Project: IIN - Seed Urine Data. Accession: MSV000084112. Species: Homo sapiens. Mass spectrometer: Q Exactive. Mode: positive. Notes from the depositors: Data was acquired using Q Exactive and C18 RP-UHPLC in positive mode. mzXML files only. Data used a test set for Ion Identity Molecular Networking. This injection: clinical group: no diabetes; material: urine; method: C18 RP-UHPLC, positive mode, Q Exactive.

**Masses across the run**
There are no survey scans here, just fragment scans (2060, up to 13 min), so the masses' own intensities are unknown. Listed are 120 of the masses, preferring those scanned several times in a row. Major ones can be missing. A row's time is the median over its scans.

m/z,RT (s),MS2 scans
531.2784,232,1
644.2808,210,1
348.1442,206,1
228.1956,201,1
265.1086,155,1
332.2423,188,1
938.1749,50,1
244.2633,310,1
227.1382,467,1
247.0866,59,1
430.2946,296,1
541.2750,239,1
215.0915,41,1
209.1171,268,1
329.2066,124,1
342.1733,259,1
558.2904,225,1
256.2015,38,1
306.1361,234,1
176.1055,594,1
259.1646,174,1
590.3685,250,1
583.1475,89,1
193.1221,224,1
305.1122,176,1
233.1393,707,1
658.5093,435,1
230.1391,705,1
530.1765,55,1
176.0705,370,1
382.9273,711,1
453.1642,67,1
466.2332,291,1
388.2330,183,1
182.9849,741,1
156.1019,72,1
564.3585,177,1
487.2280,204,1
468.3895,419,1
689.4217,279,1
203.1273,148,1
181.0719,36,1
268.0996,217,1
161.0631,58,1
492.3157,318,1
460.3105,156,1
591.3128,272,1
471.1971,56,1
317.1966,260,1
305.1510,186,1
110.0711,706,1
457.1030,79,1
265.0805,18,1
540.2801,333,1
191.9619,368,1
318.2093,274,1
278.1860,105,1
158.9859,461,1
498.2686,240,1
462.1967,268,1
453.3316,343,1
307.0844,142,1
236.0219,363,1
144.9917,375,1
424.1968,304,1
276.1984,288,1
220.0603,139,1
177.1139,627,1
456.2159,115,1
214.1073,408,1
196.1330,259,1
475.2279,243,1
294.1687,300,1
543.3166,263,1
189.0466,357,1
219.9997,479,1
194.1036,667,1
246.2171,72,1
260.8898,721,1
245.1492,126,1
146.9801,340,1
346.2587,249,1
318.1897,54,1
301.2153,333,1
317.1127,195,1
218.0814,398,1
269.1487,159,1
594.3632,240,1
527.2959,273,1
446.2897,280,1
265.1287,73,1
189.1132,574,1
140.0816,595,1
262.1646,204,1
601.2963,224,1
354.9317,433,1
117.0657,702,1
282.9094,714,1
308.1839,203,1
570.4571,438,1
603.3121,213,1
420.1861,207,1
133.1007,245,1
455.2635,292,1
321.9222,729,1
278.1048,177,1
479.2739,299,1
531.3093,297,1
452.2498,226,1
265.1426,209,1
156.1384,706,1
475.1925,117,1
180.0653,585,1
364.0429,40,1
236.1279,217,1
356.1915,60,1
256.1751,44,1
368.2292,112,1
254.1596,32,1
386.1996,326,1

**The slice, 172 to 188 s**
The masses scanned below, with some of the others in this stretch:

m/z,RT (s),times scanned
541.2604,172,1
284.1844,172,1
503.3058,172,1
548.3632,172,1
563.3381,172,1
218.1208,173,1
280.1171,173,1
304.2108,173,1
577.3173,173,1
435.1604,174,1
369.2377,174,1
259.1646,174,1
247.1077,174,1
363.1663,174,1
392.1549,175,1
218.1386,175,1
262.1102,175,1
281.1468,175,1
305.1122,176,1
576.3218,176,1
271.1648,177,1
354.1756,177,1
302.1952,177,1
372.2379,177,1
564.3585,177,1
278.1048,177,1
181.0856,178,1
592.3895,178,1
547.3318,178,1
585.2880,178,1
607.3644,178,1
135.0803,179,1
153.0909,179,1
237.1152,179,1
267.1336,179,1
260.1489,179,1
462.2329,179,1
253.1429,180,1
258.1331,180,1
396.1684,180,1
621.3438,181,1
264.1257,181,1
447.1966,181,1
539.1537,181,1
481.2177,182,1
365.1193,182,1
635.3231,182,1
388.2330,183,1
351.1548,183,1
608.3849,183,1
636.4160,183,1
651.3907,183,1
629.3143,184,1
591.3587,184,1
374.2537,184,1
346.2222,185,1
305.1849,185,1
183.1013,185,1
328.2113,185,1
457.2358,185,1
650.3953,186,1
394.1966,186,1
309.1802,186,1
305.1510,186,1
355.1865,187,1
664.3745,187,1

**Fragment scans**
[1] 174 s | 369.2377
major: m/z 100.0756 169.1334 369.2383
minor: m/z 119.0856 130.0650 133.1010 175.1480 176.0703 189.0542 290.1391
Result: Assigned ions: 175.1480 C13H19+, 169.1334 C9H17N2O+, 133.1010 C10H13+, 100.0756 C5H10NO+. Best ion formula, uncertain: C19H33N2O5+. Estimated probability 0.90.

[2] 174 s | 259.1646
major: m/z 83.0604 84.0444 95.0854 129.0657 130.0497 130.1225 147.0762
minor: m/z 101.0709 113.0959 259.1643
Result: Precursor loses C5H7NO3 to 130.1225. Fragments: 147.0762 C5H11N2O3+, 130.0497 C5H8NO3+, 129.0657 C5H9N2O2+. Tentatively 4-methylhexanoylglutamine, CCC(C)CCC(=O)NC(CCC(N)=O)C(=O)O or a related isomer (C12H22N2O4, [M+H]+). Estimated probability 0.53. Likely class: Carboxylic acids and derivatives.

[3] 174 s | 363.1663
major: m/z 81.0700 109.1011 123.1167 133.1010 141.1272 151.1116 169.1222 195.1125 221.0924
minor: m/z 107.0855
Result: Peaks explained: 169.1222 C10H17O2+, 151.1116 C10H15O+, 141.1272 C9H17O+, 133.1010 C10H13+. Ion C16H27O9+, likely [M+H]+ of C16H26O9; structure open. Estimated probability 0.84.

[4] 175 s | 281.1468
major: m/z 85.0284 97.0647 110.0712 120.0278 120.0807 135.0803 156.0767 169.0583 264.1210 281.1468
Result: Elutes with scan 2, and together they fit one molecule, C12H22N2O4, as [M+H]+ there and [M+Na]+ here. The ion is then C12H22N2NaO4+.

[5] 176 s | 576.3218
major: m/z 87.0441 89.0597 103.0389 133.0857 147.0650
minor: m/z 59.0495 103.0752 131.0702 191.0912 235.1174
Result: Peaks explained: 147.0650 C6H11O4+, 133.0857 C6H13O3+, 103.0752 C5H11O2+, 103.0389 C4H7O3+, 89.0597 C4H9O2+, 87.0441 C4H7O2+. Tentatively COC(=O)CCOCCOCCOCCOCCOCCOCCOCCOCCOCCOCC(=O)O or a related isomer (C24H46O14, [M+NH4]+). Estimated probability 0.50. Likely class: Carboxylic acids and derivatives.
Candidates for C24H46O14 [M+NH4]+, with the chance of each:
- COC(=O)CCOCCOCCOCCOCCOCCOCCOCCOCCOCCOCC(=O)O (0.27)
- O=CCOCCOCCOCCOCCOCCOCCOCCOCCOCCOCCOCC(=O)O (0.14)
- CC(=O)OCCOCCOCCOCCOCCOCCOCCOCCOCCOCCOCC(=O)O (0.14)
- COC(=O)COCCOCCOCCOCCOCCOCCOCCOCCOCCOCC(=O)OC (0.04)
- not listed (0.41)

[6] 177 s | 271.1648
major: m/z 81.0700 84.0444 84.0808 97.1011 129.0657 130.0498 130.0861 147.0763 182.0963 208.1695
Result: Fragment formulas: 147.0763 C5H11N2O3+, 130.0498 C5H8NO3+, 84.0808 C5H10N+. A weak lead: FA 8:1 amide of glutamine, C13H22N2O4, [M+H]+. Estimated probability 0.58.

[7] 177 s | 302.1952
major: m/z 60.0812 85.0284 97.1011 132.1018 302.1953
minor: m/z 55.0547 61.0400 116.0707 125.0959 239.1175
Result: Fragment formulas: 132.1018 C6H14NO2+, 125.0959 C8H13O+, 97.1011 C7H13+, 85.0284 C4H5O2+, 60.0812 C3H10N+, 55.0547 C4H7+. [M+H]+ of CAR 8:1;O, C15H27NO5 (rule-based lipid annotation). The places of the oxygens and of any double bond are not determined.

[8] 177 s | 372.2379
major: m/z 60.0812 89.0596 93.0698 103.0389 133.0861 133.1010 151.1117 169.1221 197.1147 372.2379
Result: Ion C19H34NO6+, likely [M+H]+ of C19H33NO6; structure open. A better scan would help confirm this. Estimated probability 0.80.

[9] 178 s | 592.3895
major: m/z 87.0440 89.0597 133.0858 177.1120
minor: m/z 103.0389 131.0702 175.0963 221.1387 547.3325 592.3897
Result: Assigned ions: 177.1120 C8H17O4+, 133.0858 C6H13O3+, 89.0597 C4H9O2+. Ion C26H58NO13+, likely [M+NH4]+ of C26H54O13; structure open. Estimated probability 0.77. Likely class: Organooxygen compounds.
Candidates for C26H54O13 [M+NH4]+, with the chance of each:
- CCOCCOCCOCCOCCOCCOCCOCCOCCOCCOCCOCCOCCO (0.43)
- OCCOCCOCCOCCOCCOCCCCOCCOCCOCCOCCOCCOCCO (0.05)
- not listed (0.52)

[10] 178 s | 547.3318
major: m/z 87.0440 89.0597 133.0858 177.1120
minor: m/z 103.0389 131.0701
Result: Peaks explained: 177.1120 C8H17O4+, 133.0858 C6H13O3+, 103.0389 C4H7O3+, 89.0597 C4H9O2+, 87.0440 C4H7O2+. Likely dodecaethylene glycol, OCCOCCOCCOCCOCCOCCOCCOCCOCCOCCOCCOCCO (C24H50O13, [M+H]+). Estimated probability 0.84. Likely class: Organooxygen compounds.
Candidates for C24H50O13 [M+H]+, with the chance of each:
- dodecaethylene glycol, OCCOCCOCCOCCOCCOCCOCCOCCOCCOCCOCCOCCO (0.84)
- not listed (0.16)

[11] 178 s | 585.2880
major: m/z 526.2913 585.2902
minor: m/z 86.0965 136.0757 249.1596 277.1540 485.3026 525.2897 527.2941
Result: Appears at about the same time as scan 10, and together they fit one molecule, C24H50O13, as [M+H]+ there and [M+K]+ here. Without that clue: Fragments with one fitting formula: 136.0757 C8H10NO+, 86.0965 C5H12N+. Often a marker: 136.0757 (tyrosine immonium), 86.0965 (leucine or isoleucine immonium); isomers are possible. No confident formula. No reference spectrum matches.

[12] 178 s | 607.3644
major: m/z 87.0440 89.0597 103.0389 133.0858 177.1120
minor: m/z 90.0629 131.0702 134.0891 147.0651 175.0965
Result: Fragments: 133.0858 C6H13O3+, 89.0597 C4H9O2+. Ion C25H55N2O14+, likely [M+NH4]+ of C25H51NO14; structure open. Estimated probability 0.78.
Candidates for C25H51NO14 [M+NH4]+, with the chance of each:
- NC(=O)OCCOCCOCCOCCOCCOCCOCCOCCOCCOCCOCCOCCO (in silico) (0.16)
- not listed (0.84)

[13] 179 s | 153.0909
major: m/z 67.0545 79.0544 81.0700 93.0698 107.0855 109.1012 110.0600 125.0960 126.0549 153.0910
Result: Assigned ions: 125.0960 C8H13O+, 109.1012 C8H13+, 107.0855 C8H11+, 93.0698 C7H9+, 81.0700 C6H9+, 67.0545 C5H7+. Composition C9H13O2+; not identified further. Estimated probability 1.00.

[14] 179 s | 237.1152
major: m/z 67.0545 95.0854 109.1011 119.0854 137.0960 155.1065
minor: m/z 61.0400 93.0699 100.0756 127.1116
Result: Fragments: 155.1065 C9H15O2+, 137.0960 C9H13O+, 109.1011 C8H13+, 95.0854 C7H11+. Ion C10H21O4S+, likely [M+H]+ of C10H20O4S; structure open. Estimated probability 0.93. Likely class: Hydroxy acids and derivatives.
Candidates for C10H20O4S [M+H]+, with the chance of each:
- C[S+]([O-])CCCCCCC(O)CC(=O)O (in silico) (0.07)
- C[S+]([O-])CCCCCC(O)CCC(=O)O (in silico) (0.04)
- not listed (0.89)

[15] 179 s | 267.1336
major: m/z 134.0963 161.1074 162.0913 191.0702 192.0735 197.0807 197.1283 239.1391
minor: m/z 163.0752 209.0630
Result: Assigned product ions: 239.1391 C12H19N2O3+, 197.1283 C10H17N2O2+, 197.0807 C10H13O4+, 191.0702 C11H11O3+, 162.0913 C10H12NO+, 134.0963 C9H12N+. Composition C13H19N2O4+; not identified further. Estimated probability 0.94. Likely class: Carboxylic acids and derivatives.
Candidates for C13H18N2O4 [M+H]+, with the chance of each:
- CC(=O)NC(CCCCn1cccc1C=O)C(=O)O (in silico) (0.13)
- not listed (0.87)

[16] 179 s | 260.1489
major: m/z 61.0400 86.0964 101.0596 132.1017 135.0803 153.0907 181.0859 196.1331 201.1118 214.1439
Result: Assigned product ions: 214.1439 C11H20NO3+, 181.0859 C10H13O3+, 101.0596 C5H9O2+, 86.0964 C5H12N+. Ion C12H22NO5+, likely [M+H]+ of C12H21NO5; structure open. Estimated probability 0.97. Likely class: Carboxylic acids and derivatives.
Candidates for C12H21NO5 [M+H]+, with the chance of each:
- 6-[(1-carboxy-3-methylbutyl)amino]-6-oxohexanoic acid, CC(C)CC(NC(=O)CCCCC(=O)O)C(=O)O (in silico) (0.05)
- CCC(C)C(NC(=O)CCCCC(=O)O)C(=O)O (in silico) (0.05)
- not listed (0.90)

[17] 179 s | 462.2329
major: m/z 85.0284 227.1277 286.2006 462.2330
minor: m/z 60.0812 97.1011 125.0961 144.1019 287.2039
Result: Composition C21H36NO10+; not identified further. Estimated probability 0.99. Likely class: Fatty Acyls.

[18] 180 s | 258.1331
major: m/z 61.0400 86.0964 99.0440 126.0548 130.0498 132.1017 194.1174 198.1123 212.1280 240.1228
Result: Fragments: 212.1280 C11H18NO3+, 194.1174 C11H16NO2+, 86.0964 C5H12N+. Ion C12H20NO5+, likely [M+H]+ of C12H19NO5; structure open. Estimated probability 0.96. Likely class: Carboxylic acids and derivatives.
Candidates for C12H19NO5 [M+H]+, with the chance of each:
- 2-[[(E)-hept-2-enoyl]amino]pentanedioic acid, CCCCC=CC(=O)NC(CCC(=O)O)C(=O)O (0.18)
- CCC(C)C(NC(=O)CC=CCC(=O)O)C(=O)O (in silico) (0.03)
- not listed (0.79)

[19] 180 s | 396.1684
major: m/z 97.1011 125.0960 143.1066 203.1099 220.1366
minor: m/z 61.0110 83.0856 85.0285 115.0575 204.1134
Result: Peaks explained: 203.1099 C10H19O2S+, 125.0960 C8H13O+. Best ion formula, uncertain: C16H30NO8S+. Estimated probability 0.78.

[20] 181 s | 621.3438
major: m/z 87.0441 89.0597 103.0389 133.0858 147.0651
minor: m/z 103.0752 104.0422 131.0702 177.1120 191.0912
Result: Fragments with one fitting formula: 133.0858 C6H13O3+, 131.0702 C6H11O3+, 103.0389 C4H7O3+, 89.0597 C4H9O2+, 87.0441 C4H7O2+. Often a marker: 133.0858 (polyethylene glycol unit), 89.0597 (polyethylene glycol unit); isomers are possible. Tentative formulas, best first: C37H49O8+, score 0.10. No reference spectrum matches.

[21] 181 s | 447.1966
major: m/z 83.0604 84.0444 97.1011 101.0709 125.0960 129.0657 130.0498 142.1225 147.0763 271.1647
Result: Precursor loses C6H8O6 to 271.1647. Peaks explained: 147.0763 C5H11N2O3+, 130.0498 C5H8NO3+, 129.0657 C5H9N2O2+. Ion C19H31N2O10+, likely [M+H]+ of C19H30N2O10; structure open. Estimated probability 0.82. Likely class: Carboxylic acids and derivatives.

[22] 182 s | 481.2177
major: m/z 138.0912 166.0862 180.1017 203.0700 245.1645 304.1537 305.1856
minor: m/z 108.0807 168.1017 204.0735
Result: Precursor loses C6H8O6 to 305.1856. Fragments with one fitting formula: 138.0912 C8H12NO+, 108.0807 C7H10N+. Tentative formulas, best first: C23H33N2O9+, score 0.43. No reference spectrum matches.

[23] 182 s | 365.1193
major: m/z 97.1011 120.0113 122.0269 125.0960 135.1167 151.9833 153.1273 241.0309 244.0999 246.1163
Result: Fragments: 244.0999 C11H18NO3S+, 241.0309 C6H13N2O4S2+, 151.9833 C3H6NO2S2+, 122.0269 C3H8NO2S+. Ion C14H25N2O5S2+, likely [M+H]+ of C14H24N2O5S2; structure open. Estimated probability 0.79.

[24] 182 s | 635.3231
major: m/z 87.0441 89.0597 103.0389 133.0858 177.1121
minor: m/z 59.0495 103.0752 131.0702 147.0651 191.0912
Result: Fragments with one fitting formula: 133.0858 C6H13O3+, 131.0702 C6H11O3+, 103.0389 C4H7O3+, 89.0597 C4H9O2+, 87.0441 C4H7O2+. Often a marker: 133.0858 (polyethylene glycol unit), 89.0597 (polyethylene glycol unit); isomers are possible. Tentative formulas, best first: C25H51N2O16+, score 0.20; C37H47O9+, score 0.10. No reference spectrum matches.

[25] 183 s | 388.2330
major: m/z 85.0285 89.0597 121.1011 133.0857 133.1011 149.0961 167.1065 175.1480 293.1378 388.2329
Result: A weak lead: CAR 12:2;O3, C19H33NO7, [M+H]+. A better scan would help confirm this. Estimated probability 0.54.

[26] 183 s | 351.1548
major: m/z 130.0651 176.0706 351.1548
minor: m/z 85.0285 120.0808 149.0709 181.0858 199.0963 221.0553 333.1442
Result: Best ion formula, uncertain: C17H23N2O6+. A better scan would help confirm this. Estimated probability 0.82.

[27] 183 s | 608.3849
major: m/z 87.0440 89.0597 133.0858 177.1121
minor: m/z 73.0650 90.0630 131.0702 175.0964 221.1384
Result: Fragment formulas: 133.0858 C6H13O3+, 89.0597 C4H9O2+. [M+NH4]+ of C26H54O14. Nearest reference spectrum HO-PEG13-OH, OCCOCCOCCOCCOCCOCCOCCOCCOCCOCCOCCOCCOCCO; the fit is partial, so an isomer is as likely.

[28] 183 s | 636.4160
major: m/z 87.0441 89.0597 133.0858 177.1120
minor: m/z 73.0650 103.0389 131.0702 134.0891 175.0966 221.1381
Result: Fragment formulas: 177.1120 C8H17O4+, 133.0858 C6H13O3+, 89.0597 C4H9O2+, 87.0441 C4H7O2+. Ion C28H62NO14+, likely [M+NH4]+ of C28H58O14; structure open. Estimated probability 0.94. Likely class: Organooxygen compounds.
Candidates for C28H58O14 [M+NH4]+, with the chance of each:
- CCOCCOCCOCCOCCOCCOCCOCCOCCOCCOCCOCCOCCOCCO (0.19)
- OCCOCCOCCOCCOCCOCCOCCCCOCCOCCOCCOCCOCCOCCO (in silico) (0.13)
- not listed (0.68)

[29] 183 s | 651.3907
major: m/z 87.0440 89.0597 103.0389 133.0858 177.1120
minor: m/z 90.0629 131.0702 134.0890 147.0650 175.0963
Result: Fragments with one fitting formula: 133.0858 C6H13O3+, 131.0702 C6H11O3+, 103.0389 C4H7O3+, 89.0597 C4H9O2+, 87.0440 C4H7O2+. Often a marker: 133.0858 (polyethylene glycol unit), 89.0597 (polyethylene glycol unit); isomers are possible. Tentative formulas, best first: C39H55O8+, score 0.09. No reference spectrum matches.

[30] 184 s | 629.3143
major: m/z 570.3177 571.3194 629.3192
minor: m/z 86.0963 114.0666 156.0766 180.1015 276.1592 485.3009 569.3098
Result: Appears at about the same time as scan 27, and together they fit one molecule, C26H54O14, as [M+NH4]+ there and [M+K]+ here. Without that clue: Fragments with one fitting formula: 156.0766 C6H10N3O2+, 86.0963 C5H12N+. No confident formula. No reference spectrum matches.

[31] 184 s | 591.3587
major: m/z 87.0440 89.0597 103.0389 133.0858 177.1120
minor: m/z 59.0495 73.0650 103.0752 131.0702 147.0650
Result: Comes out with scan 27, and the two masses fit one molecule, C26H54O14, as [M+NH4]+ there and [M+H]+ here. Fragments: 177.1120 C8H17O4+, 133.0858 C6H13O3+, 89.0597 C4H9O2+, 87.0440 C4H7O2+. C26H54O14, [M+H]+: HO-PEG13-OH or an isomer (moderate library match). OCCOCCOCCOCCOCCOCCOCCOCCOCCOCCOCCOCCOCCO

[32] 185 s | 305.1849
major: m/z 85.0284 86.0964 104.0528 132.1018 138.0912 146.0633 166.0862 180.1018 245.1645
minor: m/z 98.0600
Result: Precursor loses C2H4O2 to 245.1645. Best ion formula, uncertain: C17H25N2O3+. A better scan would help confirm this. Estimated probability 0.79.

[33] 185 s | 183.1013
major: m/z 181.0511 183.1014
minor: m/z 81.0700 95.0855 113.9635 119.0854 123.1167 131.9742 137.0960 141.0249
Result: Precursor loses CH2O2 to 137.0960, CH2O2 + H2O to 119.0854. Fragment formulas: 137.0960 C9H13O+, 119.0854 C9H11+, 95.0855 C7H11+, 81.0700 C6H9+. Ion C10H15O3+, likely [M+H]+ of C10H14O3; structure open.

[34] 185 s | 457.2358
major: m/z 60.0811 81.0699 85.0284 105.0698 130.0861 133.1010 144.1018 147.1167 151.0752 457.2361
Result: Fragments: 147.1167 C11H15+, 133.1010 C10H13+, 85.0284 C4H5O2+. Best ion formula, uncertain: C22H37N2O6S+. Estimated probability 0.58.

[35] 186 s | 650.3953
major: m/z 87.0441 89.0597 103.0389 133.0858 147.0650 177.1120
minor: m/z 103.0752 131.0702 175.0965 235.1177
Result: Ion C28H60NO15+, likely [M+NH4]+ of C28H56O15; structure open. Estimated probability 0.99. Likely class: Carboxylic acids and derivatives.
Candidates for C28H56O15 [M+NH4]+, with the chance of each:
- CCOC(=O)COCCOCCOCCOCCOCCOCCOCCOCCOCCOCCOCCOCCO (in silico) (0.06)
- COC(=O)CCOCCOCCOCCOCCOCCOCCOCCOCCOCCOCCOCCOCCO (0.04)
- not listed (0.90)

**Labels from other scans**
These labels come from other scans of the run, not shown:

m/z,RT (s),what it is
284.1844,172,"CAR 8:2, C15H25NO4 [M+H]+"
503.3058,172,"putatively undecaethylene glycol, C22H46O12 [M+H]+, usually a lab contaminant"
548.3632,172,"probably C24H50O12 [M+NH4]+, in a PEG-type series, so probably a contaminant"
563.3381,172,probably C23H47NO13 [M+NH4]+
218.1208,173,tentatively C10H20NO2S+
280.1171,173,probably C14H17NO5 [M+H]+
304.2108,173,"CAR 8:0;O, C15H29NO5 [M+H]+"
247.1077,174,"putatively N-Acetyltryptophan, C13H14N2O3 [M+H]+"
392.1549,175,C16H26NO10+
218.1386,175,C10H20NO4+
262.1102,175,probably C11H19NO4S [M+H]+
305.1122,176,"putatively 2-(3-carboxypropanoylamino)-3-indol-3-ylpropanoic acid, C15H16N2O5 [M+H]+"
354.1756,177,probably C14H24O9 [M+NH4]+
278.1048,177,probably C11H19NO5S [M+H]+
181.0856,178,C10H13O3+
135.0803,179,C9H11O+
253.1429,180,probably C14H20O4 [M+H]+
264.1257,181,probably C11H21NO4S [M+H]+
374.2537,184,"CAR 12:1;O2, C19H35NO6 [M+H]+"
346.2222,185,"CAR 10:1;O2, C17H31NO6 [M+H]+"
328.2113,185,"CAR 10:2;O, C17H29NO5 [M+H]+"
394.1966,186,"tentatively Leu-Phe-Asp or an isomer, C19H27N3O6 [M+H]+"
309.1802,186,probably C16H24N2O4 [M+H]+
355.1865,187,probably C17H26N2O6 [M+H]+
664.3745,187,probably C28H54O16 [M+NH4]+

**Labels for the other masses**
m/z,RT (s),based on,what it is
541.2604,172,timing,"probably [M+K]+ of the molecule that gives 503.3058 (putatively undecaethylene glycol), usually a lab contaminant"
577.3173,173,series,"likely an ethoxylated polymer, in a series with steps of C2H4O"
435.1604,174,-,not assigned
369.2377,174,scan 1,tentatively C19H33N2O5+
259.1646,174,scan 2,"tentatively 4-methylhexanoylglutamine or an isomer, C12H22N2O4 [M+H]+"
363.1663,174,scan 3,probably C16H26O9 [M+H]+
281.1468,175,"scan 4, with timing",probably [M+Na]+ of the molecule that gives 259.1646 (tentatively 4-methylhexanoylglutamine or an isomer)
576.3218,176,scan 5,"tentatively COC(=O)CCOCCOCCOCCOCCOCCOCCOCCOCCOCCOCC(=O)O or an isomer, C24H46O14 [M+NH4]+, usually a lab contaminant"
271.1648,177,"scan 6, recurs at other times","tentatively FA 8:1 amide of glutamine, C13H22N2O4 [M+H]+ (perhaps background, or a peak's tail)"
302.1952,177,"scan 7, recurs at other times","CAR 8:1;O, C15H27NO5 [M+H]+ (perhaps background, or a peak's tail)"
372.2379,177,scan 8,probably C19H33NO6 [M+H]+
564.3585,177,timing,"probably [M+NH4]+ of the molecule that gives 547.3318 (likely dodecaethylene glycol), usually a lab contaminant"
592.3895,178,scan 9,"probably C26H54O13 [M+NH4]+, in a PEG-type series, so probably a contaminant"
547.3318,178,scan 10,"likely dodecaethylene glycol, C24H50O13 [M+H]+, usually a lab contaminant"
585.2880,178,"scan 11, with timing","probably [M+K]+ of the molecule that gives 547.3318 (likely dodecaethylene glycol), usually a lab contaminant"
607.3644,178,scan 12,probably C25H51NO14 [M+NH4]+
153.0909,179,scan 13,C9H13O2+
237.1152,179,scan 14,probably C10H20O4S [M+H]+
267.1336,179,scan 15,C13H19N2O4+
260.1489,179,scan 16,probably C12H21NO5 [M+H]+
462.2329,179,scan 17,C21H36NO10+
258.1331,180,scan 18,probably C12H19NO5 [M+H]+
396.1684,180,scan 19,tentatively C16H30NO8S+
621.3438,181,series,"likely an ethoxylated polymer, in a series with steps of C2H4O"
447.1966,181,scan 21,probably C19H30N2O10 [M+H]+
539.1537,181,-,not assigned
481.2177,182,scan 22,not assigned
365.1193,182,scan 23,probably C14H24N2O5S2 [M+H]+
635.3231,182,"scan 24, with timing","probably [M+2Na-H]+ of the molecule that gives 591.3587 (tentatively HO-PEG13-OH or an isomer), usually a lab contaminant"
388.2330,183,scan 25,"tentatively CAR 12:2;O3, C19H33NO7 [M+H]+"
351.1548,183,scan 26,tentatively C17H23N2O6+
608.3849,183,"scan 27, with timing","probably [M+NH4]+ of the molecule that gives 591.3587 (tentatively HO-PEG13-OH or an isomer), usually a lab contaminant"
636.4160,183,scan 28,"probably C28H58O14 [M+NH4]+, in a PEG-type series, so probably a contaminant"
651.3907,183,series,"likely an ethoxylated polymer, in a series with steps of C2H4O"
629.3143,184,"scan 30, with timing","probably [M+K]+ of the molecule that gives 591.3587 (tentatively HO-PEG13-OH or an isomer), usually a lab contaminant"
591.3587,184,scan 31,"tentatively HO-PEG13-OH or an isomer, C26H54O14 [M+H]+, usually a lab contaminant"
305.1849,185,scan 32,tentatively C17H25N2O3+
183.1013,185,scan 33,probably C10H14O3 [M+H]+
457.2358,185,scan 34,tentatively C22H37N2O6S+
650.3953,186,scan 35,probably C28H56O15 [M+NH4]+
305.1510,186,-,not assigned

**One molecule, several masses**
- At 172 s, 2 masses probably come from one molecule, putatively undecaethylene glycol (C22H46O12), usually a lab contaminant: 503.3058 [M+H]+ and 541.2604 [M+K]+.
- At 174 s, 2 masses probably come from one molecule, tentatively 4-methylhexanoylglutamine or an isomer (C12H22N2O4): 259.1646 [M+H]+ and 281.1468 [M+Na]+.
- At 178 s, 3 masses probably come from one molecule, likely dodecaethylene glycol (C24H50O13), usually a lab contaminant: 547.3318 [M+H]+, 564.3585 [M+NH4]+ and 585.2880 [M+K]+.
- At 184 s, 4 masses probably come from one molecule, tentatively HO-PEG13-OH or an isomer (C26H54O14), usually a lab contaminant: 591.3587 [M+H]+, 608.3849 [M+NH4]+, 629.3143 [M+K]+ and 635.3231 [M+2Na-H]+.